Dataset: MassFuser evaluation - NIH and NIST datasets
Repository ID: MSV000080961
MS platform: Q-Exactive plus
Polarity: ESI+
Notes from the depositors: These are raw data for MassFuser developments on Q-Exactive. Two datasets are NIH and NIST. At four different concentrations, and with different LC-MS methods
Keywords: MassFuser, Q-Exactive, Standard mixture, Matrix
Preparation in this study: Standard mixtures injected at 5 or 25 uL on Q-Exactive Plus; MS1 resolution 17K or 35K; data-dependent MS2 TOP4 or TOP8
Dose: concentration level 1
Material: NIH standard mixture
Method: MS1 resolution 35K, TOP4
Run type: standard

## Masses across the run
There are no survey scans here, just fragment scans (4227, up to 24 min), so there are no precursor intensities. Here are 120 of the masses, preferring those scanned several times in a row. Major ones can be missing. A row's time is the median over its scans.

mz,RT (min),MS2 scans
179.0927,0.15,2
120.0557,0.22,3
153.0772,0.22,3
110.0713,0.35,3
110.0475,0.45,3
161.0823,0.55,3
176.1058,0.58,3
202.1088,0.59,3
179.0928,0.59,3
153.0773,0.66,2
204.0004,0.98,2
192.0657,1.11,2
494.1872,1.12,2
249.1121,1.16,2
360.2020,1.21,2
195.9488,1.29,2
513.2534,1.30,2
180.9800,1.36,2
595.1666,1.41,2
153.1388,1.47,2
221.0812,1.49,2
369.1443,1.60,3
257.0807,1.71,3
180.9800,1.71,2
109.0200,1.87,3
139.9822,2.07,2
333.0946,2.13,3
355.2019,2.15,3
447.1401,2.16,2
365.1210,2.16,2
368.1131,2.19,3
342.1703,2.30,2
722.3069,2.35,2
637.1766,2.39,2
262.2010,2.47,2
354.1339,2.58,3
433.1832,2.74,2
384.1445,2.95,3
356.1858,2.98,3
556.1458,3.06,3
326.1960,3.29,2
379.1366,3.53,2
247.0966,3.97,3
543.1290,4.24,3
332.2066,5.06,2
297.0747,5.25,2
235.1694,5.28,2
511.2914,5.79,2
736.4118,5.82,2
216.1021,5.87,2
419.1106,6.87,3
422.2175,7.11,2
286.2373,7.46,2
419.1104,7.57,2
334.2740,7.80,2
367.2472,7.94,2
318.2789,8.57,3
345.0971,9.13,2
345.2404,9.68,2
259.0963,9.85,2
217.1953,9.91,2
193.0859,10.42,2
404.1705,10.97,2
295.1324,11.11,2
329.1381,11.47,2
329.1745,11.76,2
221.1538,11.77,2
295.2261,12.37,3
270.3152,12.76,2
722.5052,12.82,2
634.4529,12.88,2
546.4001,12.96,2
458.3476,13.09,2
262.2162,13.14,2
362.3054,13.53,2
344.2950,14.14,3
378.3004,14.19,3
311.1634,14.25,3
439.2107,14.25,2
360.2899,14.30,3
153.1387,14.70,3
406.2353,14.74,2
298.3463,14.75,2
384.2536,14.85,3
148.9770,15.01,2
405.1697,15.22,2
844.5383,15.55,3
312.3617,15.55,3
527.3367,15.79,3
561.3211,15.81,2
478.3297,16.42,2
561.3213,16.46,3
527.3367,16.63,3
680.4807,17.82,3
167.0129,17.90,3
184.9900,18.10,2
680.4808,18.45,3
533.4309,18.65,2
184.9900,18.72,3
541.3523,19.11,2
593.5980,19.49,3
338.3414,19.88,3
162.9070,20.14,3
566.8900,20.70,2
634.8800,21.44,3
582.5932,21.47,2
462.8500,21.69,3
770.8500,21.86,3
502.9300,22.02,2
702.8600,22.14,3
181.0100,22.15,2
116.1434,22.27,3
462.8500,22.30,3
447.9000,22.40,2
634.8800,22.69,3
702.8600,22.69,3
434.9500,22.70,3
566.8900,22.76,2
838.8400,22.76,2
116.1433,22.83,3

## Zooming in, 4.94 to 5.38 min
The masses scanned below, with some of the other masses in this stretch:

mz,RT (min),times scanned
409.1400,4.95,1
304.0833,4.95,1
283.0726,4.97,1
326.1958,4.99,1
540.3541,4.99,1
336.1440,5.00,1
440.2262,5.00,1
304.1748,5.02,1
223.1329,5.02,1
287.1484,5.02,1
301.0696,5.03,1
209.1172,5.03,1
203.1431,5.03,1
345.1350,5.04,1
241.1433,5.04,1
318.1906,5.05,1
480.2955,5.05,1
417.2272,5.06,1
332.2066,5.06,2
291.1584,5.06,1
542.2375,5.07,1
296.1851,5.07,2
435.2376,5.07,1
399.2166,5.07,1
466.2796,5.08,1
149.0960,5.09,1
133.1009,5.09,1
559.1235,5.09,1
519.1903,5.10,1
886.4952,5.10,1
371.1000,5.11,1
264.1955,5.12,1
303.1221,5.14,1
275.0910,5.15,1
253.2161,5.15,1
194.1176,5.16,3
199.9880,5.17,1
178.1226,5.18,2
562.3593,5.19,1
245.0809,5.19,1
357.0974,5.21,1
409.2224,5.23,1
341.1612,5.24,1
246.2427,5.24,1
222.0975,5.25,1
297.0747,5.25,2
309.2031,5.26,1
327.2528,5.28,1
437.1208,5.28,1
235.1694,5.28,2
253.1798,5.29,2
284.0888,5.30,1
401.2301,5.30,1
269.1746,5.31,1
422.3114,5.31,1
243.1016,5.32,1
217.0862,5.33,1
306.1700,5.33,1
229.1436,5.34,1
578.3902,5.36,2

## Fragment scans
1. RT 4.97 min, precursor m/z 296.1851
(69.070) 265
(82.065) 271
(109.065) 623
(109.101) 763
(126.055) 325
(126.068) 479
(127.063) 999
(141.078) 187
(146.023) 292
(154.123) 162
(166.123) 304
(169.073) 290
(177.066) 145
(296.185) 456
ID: Best ion formula, uncertain: C16H26NO4+. The call may need more than this one scan.

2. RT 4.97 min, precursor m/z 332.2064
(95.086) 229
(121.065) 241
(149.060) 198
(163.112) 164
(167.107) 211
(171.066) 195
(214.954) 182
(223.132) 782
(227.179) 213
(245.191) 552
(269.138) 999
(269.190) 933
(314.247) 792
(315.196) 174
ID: Best ion formula, uncertain: C16H30NO6+.

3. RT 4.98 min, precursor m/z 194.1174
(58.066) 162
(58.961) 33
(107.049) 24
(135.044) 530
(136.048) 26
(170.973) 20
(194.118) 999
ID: Neutral losses: C3H9N to 135.044. [M]+ of C11H16NO2; best candidate, uncertain: (4-carboxyphenyl)methyl-trimethylazanium, C[N+](C)(C)Cc1ccc(C(=O)O)cc1.
Ranked candidates for C11H16NO2 [M]+: (4-carboxyphenyl)methyl-trimethylazanium, C[N+](C)(C)Cc1ccc(C(=O)O)cc1, p=57%; (3-carboxyphenyl)methyl-trimethylazanium, C[N+](C)(C)Cc1cccc(C(=O)O)c1, p=6%; something else, p=37%

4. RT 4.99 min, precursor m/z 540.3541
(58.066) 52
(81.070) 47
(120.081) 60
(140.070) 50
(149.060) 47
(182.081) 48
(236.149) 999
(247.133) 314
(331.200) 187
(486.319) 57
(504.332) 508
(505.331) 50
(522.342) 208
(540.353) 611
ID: Best ion formula, uncertain: C29H50NO8+.

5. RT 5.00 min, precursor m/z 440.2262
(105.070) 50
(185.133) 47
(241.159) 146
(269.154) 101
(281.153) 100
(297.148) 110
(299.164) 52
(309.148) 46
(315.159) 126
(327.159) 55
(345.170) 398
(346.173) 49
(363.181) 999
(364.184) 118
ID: Ion C22H34NO8+, likely [M+NH4]+ of C22H30O8; structure open. Likely class: Prenol lipids.

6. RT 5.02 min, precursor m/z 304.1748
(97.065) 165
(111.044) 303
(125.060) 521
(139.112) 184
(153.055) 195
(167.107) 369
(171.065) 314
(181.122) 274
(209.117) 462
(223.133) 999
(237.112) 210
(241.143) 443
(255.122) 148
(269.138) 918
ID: Assigned product ions: 269.138 C14H21O5+, 223.133 C13H19O3+. [M+NH4]+, C14H22O6, CCC(C)(C(=O)CC1C(=O)OC(C)(O)C1C)C(=O)OC, methyl 2-ethyl-4-[(3R,4R,5S)-5-hydroxy-4,5-dimethyl-2-oxooxolan-3-yl]-2-methyl-3-oxobutanoate [level 2] No standard was run, so an isomer is possible. Class: Lipids and lipid-like molecules > Fatty Acyls.

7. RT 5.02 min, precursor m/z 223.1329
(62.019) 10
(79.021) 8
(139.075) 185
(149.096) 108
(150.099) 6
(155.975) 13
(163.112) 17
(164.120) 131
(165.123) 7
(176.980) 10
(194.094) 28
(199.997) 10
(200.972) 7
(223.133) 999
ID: Best ion formula, uncertain: C13H19O3+.

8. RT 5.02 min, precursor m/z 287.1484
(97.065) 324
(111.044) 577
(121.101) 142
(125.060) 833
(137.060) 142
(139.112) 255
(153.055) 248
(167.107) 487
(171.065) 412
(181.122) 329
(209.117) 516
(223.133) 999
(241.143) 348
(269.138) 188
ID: Comes out with scan 6, and together they fit one molecule, C14H22O6, as [M+NH4]+ there and [M+H]+ here. Putatively methyl 2-ethyl-4-[(3R,4R,5S)-5-hydroxy-4,5-dimethyl-2-oxooxolan-3-yl]-2-methyl-3-oxobutanoate (C14H22O6, [M+H]+): CCC(C)(C(=O)CC1C(=O)OC(C)(O)C1C)C(=O)OC Regioisomers cannot be ruled out by MS2. Compound class: Lipids and lipid-like molecules / Fatty Acyls.

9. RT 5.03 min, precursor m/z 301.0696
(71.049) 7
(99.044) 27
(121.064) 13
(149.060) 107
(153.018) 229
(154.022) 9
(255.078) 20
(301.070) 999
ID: Composition C16H13O6+; not identified further.

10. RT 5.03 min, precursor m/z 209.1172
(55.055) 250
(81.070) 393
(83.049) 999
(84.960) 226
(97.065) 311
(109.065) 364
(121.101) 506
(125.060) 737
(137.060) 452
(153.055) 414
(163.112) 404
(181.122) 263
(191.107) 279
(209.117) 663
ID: Fragment formulas: 125.060 C7H9O2+, 83.049 C5H7O+. Composition C12H17O3+; not identified further.

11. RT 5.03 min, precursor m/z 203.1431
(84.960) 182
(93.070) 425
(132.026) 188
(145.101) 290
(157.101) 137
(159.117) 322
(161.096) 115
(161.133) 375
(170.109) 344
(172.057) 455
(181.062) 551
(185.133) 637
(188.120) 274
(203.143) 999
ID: Peaks explained: 185.133 C14H17+, 161.133 C12H17+, 159.117 C12H15+, 93.070 C7H9+. Composition C14H19O+; not identified further.

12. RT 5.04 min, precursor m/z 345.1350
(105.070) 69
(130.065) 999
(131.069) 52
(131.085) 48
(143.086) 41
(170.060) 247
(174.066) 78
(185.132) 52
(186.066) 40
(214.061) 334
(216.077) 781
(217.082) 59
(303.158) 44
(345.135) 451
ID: Peaks explained: 216.077 C11H10N3O2+, 214.061 C11H8N3O2+, 130.065 C9H8N+. Ion C20H17N4O2+, likely [M+H]+ of C20H16N4O2; structure open. Likely class: Diazanaphthalenes.
Ranked candidates for C20H16N4O2 [M+H]+: Glyantrypine, O=C1NCc2nc3ccccc3c(=O)n2C1Cc1c[nH]c2ccccc12, p=26%; O=C1Cn2c(nc3ccccc3c2=O)C(Cc2c[nH]c3ccccc23)N1, p=6%; O=C1NCc2nc3ccccc3c(=O)n2C1Cc1cc2ccccc2[nH]1, p=4%; something else, p=64%

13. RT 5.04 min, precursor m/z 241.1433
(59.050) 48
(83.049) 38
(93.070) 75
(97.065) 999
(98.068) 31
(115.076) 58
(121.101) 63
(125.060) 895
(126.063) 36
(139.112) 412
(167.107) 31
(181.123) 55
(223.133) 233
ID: Composition C13H21O4+; not identified further.

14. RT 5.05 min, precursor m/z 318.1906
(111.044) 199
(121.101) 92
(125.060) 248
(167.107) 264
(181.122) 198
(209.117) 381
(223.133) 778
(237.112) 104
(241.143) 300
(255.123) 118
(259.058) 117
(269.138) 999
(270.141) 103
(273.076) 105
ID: Ion C15H28NO6+, likely [M+NH4]+ of C15H24O6; structure open.
Ranked candidates for C15H24O6 [M+NH4]+: CCC(C)(CC(=O)OC)C(=O)CC1C(=O)OC(C)(O)C1C, p=11%; trimethyl (Z)-non-3-ene-1,2,3-tricarboxylate, CCCCCC=C(C(=O)OC)C(CC(=O)OC)C(=O)OC, p=5%; something else, p=84%

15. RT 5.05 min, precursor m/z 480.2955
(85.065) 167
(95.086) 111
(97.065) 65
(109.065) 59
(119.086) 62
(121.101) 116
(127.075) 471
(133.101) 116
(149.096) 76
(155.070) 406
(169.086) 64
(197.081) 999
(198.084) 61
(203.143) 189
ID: Assigned ions: 197.081 C10H13O4+, 127.075 C7H11O2+. Ion C26H42NO7+, likely [M+NH4]+ of C26H38O7; structure open. Likely class: Pyrans.
Ranked candidates for C26H38O7 [M+NH4]+: COc1c(C)c(C(C)(O)C=C(C)C(O)C(C)=CC2(C)OC(C)C3(C)C(C)OC23)oc(=O)c1C (in silico), p=11%; something else, p=89%

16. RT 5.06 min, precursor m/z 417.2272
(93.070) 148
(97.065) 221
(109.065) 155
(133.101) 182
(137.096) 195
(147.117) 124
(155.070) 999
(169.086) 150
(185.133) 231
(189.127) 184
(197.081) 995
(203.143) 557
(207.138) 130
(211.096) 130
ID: Fragment formulas: 203.143 C14H19O+, 197.081 C10H13O4+, 155.070 C8H11O3+. Composition C24H33O6+; not identified further.

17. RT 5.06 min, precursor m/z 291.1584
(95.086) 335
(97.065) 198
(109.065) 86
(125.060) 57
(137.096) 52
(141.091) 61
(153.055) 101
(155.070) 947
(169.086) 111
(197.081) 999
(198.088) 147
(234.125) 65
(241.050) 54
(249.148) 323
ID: Composition C17H23O4+; not identified further. Likely class: Pyrans.

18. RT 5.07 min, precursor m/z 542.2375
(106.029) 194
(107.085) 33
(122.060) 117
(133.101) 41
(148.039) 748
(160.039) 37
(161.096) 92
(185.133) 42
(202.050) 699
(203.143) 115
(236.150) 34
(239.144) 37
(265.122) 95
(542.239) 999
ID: Assigned product ions: 265.122 C18H17O2+, 203.143 C14H19O+, 202.050 C11H8NO3+, 148.039 C8H6NO2+, 122.060 C7H8NO+, 106.029 C6H4NO+. Ion C29H36NO9+, likely [M+H]+ of C29H35NO9; structure open. Likely class: Steroids and steroid derivatives.
Ranked candidates for C29H35NO9 [M+H]+: 7-deacetylpyripyropene A, CC(=O)OCC1(C)C(OC(C)=O)CCC2(C)C1CC(O)C1(C)Oc3cc(-c4cccnc4)oc(=O)c3C(O)C21, p=27%; 1-deacetylpyripyropene A, CC(=O)OCC1(C)C(O)CCC2(C)C1CC(OC(C)=O)C1(C)Oc3cc(-c4cccnc4)oc(=O)c3C(O)C21, p=15%; 11-deacetyl pyripyropene A, CC(=O)OC1CCC2(C)C(CC(OC(C)=O)C3(C)Oc4cc(-c5cccnc5)oc(=O)c4C(O)C23)C1(C)CO, p=5%; something else, p=53%

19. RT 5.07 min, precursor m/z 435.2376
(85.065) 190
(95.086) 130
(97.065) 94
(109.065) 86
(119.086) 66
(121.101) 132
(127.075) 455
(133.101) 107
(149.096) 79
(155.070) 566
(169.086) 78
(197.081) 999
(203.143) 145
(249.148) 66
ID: Fragments: 197.081 C10H13O4+, 155.070 C8H11O3+, 127.075 C7H11O2+. [M+H]+ of C24H34O7; probably Verrucosidinol, COc1c(C)c(C(C)(O)C(O)C(C)=CC(C)=CC2(C)OC(C)C3(C)OC23)oc(=O)c1C or a near isomer. Likely class: Pyrans.

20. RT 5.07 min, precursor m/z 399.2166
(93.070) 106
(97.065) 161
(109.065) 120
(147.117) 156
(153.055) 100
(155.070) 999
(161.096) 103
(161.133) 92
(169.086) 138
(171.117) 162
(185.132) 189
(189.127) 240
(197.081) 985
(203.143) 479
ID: Comes out with scan 19, and the two masses fit one molecule, C24H34O7, as [M+H]+ there and [M+H-2H2O]+ here. So this ion is probably C24H31O5+.
Ranked candidates: Penicyrone B, COc1c(C)c(C(C)(O)C=C(C)C(O)C(C)=CC2(C)OC(C)C3(C)OC23)oc(=O)c1C as [M+H-2H2O]+, p=22%; Verrucosidin, COc1c(C)c(C2(C)OC2C(C)=CC(C)=CC2(C)OC(C)C3(C)OC23)oc(=O)c1C as [M+H-H2O]+, p=19%; Verrucosidinol, COc1c(C)c(C(C)(O)C(O)C(C)=CC(C)=CC2(C)OC(C)C3(C)OC23)oc(=O)c1C as [M+H-2H2O]+, p=16%; something else, p=43%

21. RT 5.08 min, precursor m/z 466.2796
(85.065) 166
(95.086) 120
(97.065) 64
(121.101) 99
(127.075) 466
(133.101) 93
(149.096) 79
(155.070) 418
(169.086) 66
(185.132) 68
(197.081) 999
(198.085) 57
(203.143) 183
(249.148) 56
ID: Ion C25H40NO7+, likely [M+NH4]+ of C25H36O7; structure open. Likely class: Pyrans.
Ranked candidates for C25H36O7 [M+NH4]+: Methyl penicyrone, COc1c(C)c(C(C)(O)C=C(C)C(OC)C(C)=CC2(C)OC(C)C3(C)OC23)oc(=O)c1C, p=43%; Methyl isoverrucosidinol, COc1c(C)c(C(C)(O)C(OC)C(C)=CC(C)=CC2(C)OC(C)C3(C)OC23)oc(=O)c1C, p=22%; something else, p=35%

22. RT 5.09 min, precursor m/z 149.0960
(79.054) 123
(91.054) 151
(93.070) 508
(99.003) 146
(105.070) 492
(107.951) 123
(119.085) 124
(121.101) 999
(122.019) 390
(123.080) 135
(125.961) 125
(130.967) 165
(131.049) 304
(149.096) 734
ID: Neutral losses: CO to 121.101, CH2O to 119.085. Ion C10H13O+, likely [M+H]+ of C10H12O; structure open.
Ranked candidates for C10H12O [M+H]+: Mesitaldehyde, Cc1cc(C)c(C=O)c(C)c1, p=6%; 2,4,5-trimethylbenzaldehyde, Cc1cc(C)c(C=O)cc1C, p=4%; something else, p=90%

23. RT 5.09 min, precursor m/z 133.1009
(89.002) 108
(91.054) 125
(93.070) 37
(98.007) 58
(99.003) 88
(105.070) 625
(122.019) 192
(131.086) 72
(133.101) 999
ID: Neutral losses: C2H4 to 105.070, C3H6 to 91.054. Composition C10H13+; not identified further. This scan alone may not settle the call.

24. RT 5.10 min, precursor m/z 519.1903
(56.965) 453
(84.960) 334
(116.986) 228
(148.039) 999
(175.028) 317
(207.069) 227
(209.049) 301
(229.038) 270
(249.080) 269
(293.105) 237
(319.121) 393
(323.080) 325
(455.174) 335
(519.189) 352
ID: Neutral losses: CH2O2 + H2O to 455.174.

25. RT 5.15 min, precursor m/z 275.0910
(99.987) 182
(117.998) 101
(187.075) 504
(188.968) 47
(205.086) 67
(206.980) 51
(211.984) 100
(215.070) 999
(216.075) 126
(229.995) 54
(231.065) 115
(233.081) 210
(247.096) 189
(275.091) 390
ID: Neutral losses: CO to 247.096, C2H2O to 233.081, C2H4O2 to 215.070. Best ion formula, uncertain: C15H15O5+.

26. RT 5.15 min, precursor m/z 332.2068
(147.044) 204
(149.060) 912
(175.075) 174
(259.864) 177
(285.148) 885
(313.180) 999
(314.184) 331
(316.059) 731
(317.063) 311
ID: Best ion formula, uncertain: C16H30NO6+. This scan alone may not settle the call.

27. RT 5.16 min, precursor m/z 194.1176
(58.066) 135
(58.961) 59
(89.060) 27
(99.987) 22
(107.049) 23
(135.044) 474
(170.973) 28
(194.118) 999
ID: Neutral losses: C3H9N to 135.044. Peaks explained: 135.044 C8H7O2+, 58.066 C3H8N+. [M]+ of C11H16NO2; best candidate, uncertain: (4-carboxyphenyl)methyl-trimethylazanium, C[N+](C)(C)Cc1ccc(C(=O)O)cc1.
Ranked candidates for C11H16NO2 [M]+: (4-carboxyphenyl)methyl-trimethylazanium, C[N+](C)(C)Cc1ccc(C(=O)O)cc1, p=55%; (3-carboxyphenyl)methyl-trimethylazanium, C[N+](C)(C)Cc1cccc(C(=O)O)c1, p=6%; something else, p=39%

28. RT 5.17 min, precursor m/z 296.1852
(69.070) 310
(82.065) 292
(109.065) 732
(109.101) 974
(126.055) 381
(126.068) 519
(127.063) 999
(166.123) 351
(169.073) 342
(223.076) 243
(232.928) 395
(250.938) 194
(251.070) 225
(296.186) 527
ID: Likely inorganic or metal-containing ion. This scan alone may not settle the call.

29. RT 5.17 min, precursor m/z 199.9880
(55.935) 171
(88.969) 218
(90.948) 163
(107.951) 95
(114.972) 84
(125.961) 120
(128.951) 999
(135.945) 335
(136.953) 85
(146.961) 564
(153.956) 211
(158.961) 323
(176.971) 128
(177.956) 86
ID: Likely inorganic or metal-containing ion.

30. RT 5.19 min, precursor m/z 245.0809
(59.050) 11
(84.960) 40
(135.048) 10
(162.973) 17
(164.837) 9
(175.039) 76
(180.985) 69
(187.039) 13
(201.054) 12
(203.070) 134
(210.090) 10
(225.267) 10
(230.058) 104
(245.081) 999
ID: Neutral losses: C2H2O to 203.070. Tentatively Khellactone, CC1(C)Oc2ccc3ccc(=O)oc3c2C(O)C1O or a related isomer (C14H14O5, [M+H-H2O]+). Likely class: Coumarins and derivatives.
Ranked candidates for C14H14O5 [M+H-H2O]+: Khellactone, CC1(C)Oc2ccc3ccc(=O)oc3c2C(O)C1O, p=41%; CC1(C)Oc2c(ccc3ccc(=O)oc23)C(O)C1O, p=5%; CC1(C)Oc2ccc3c(=O)ccoc3c2C(O)C1O, p=4%; something else, p=50%

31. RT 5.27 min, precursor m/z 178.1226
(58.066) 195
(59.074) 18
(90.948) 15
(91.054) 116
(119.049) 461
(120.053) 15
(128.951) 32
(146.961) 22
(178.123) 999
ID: Composition C11H16NO+; not identified further. Likely class: Benzene and substituted derivatives.
Ranked candidates for C11H16NO [M]+: (3-formylphenyl)methyl-trimethylazanium, C[N+](C)(C)Cc1cccc(C=O)c1, p=34%; (2-formylphenyl)methyl-trimethylazanium, C[N+](C)(C)Cc1ccccc1C=O, p=27%; trimethyl(phenacyl)azanium, C[N+](C)(C)CC(=O)c1ccccc1, p=16%; (4-formylphenyl)methyl-trimethylazanium, C[N+](C)(C)Cc1ccc(C=O)cc1, p=4%; something else, p=19%

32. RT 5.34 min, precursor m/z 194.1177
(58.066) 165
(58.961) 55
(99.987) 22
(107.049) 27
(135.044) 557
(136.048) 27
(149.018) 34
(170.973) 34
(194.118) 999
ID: Neutral losses: C3H9N to 135.044. [M]+ of C11H16NO2; best candidate, uncertain: (4-carboxyphenyl)methyl-trimethylazanium, C[N+](C)(C)Cc1ccc(C(=O)O)cc1.
Ranked candidates for C11H16NO2 [M]+: (4-carboxyphenyl)methyl-trimethylazanium, C[N+](C)(C)Cc1ccc(C(=O)O)cc1, p=56%; (3-carboxyphenyl)methyl-trimethylazanium, C[N+](C)(C)Cc1cccc(C(=O)O)c1, p=6%; something else, p=38%

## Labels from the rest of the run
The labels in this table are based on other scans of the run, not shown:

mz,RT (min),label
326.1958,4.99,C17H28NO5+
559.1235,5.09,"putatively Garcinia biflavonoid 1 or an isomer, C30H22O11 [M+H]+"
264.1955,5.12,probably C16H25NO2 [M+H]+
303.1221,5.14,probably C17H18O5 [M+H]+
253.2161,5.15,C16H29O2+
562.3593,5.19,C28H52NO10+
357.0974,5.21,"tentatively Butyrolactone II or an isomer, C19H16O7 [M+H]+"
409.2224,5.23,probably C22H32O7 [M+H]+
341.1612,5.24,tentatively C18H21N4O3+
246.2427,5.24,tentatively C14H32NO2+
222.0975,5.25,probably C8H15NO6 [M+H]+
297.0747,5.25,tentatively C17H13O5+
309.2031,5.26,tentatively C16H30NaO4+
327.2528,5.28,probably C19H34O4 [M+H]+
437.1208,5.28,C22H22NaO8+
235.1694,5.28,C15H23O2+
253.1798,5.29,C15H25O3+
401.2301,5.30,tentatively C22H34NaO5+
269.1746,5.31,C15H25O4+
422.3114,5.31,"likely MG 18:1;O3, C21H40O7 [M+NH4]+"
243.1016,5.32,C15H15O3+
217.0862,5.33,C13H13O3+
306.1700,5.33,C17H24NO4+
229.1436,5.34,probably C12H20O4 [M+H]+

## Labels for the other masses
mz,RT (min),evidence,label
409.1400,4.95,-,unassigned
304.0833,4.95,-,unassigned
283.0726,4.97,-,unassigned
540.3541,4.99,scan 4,tentatively C29H50NO8+
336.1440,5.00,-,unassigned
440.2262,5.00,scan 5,probably C22H30O8 [M+NH4]+
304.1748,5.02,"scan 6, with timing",probably [M+NH4]+ of the molecule that gives 287.1484 (C14H22O6)
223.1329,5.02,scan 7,tentatively C13H19O3+
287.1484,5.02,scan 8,"putatively methyl 2-ethyl-4-[(3R,4R,5S)-5-hydroxy-4,5-dimethyl-2-oxooxolan-3-yl]-2-methyl-3-oxobutanoate, C14H22O6 [M+H]+"
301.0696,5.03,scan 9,C16H13O6+
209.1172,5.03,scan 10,C12H17O3+
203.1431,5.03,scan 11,C14H19O+
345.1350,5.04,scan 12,probably C20H16N4O2 [M+H]+
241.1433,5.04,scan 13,C13H21O4+
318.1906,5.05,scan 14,probably C15H24O6 [M+NH4]+
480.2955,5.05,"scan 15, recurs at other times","probably C26H38O7 [M+NH4]+ (perhaps background, or a peak's tail)"
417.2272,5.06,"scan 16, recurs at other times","C24H33O6+ (perhaps background, or a peak's tail)"
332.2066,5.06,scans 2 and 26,tentatively C16H30NO6+
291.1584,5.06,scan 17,C17H23O4+
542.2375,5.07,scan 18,probably C29H35NO9 [M+H]+
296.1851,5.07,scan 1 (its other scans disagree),tentatively C16H26NO4+
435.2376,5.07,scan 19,"likely Verrucosidinol or an isomer, C24H34O7 [M+H]+"
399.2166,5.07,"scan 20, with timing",probably [M+H-2H2O]+ of the molecule that gives 435.2376 (likely Verrucosidinol or an isomer)
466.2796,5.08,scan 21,probably C25H36O7 [M+NH4]+
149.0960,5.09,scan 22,probably C10H12O [M+H]+
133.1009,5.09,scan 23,probably C10H13+
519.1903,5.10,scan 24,unassigned
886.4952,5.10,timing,probably [2M+NH4]+ of the molecule that gives 435.2376 (likely Verrucosidinol or an isomer)
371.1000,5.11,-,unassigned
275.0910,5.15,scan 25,tentatively C15H15O5+
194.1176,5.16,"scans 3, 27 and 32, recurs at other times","tentatively (4-carboxyphenyl)methyl-trimethylazanium, C11H16NO2 [M]+, usually a lab contaminant (perhaps background, or a peak's tail)"
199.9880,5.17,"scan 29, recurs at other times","probably an inorganic or metal-containing ion (perhaps background, or a peak's tail)"
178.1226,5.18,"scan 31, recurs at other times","C11H16NO+ (perhaps background, or a peak's tail)"
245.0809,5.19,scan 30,"tentatively Khellactone or an isomer, C14H14O5 [M+H-H2O]+"
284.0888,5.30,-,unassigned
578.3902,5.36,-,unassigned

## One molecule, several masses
- At 5.02 min, 2 masses probably come from one molecule, putatively methyl 2-ethyl-4-[(3R,4R,5S)-5-hydroxy-4,5-dimethyl-2-oxooxolan-3-yl]-2-methyl-3-oxobutanoate (C14H22O6): 287.1484 [M+H]+ and 304.1748 [M+NH4]+.
- At 5.07 min, 3 masses probably come from one molecule, likely Verrucosidinol or an isomer (C24H34O7): 435.2376 [M+H]+, 399.2166 [M+H-2H2O]+ and 886.4952 [2M+NH4]+.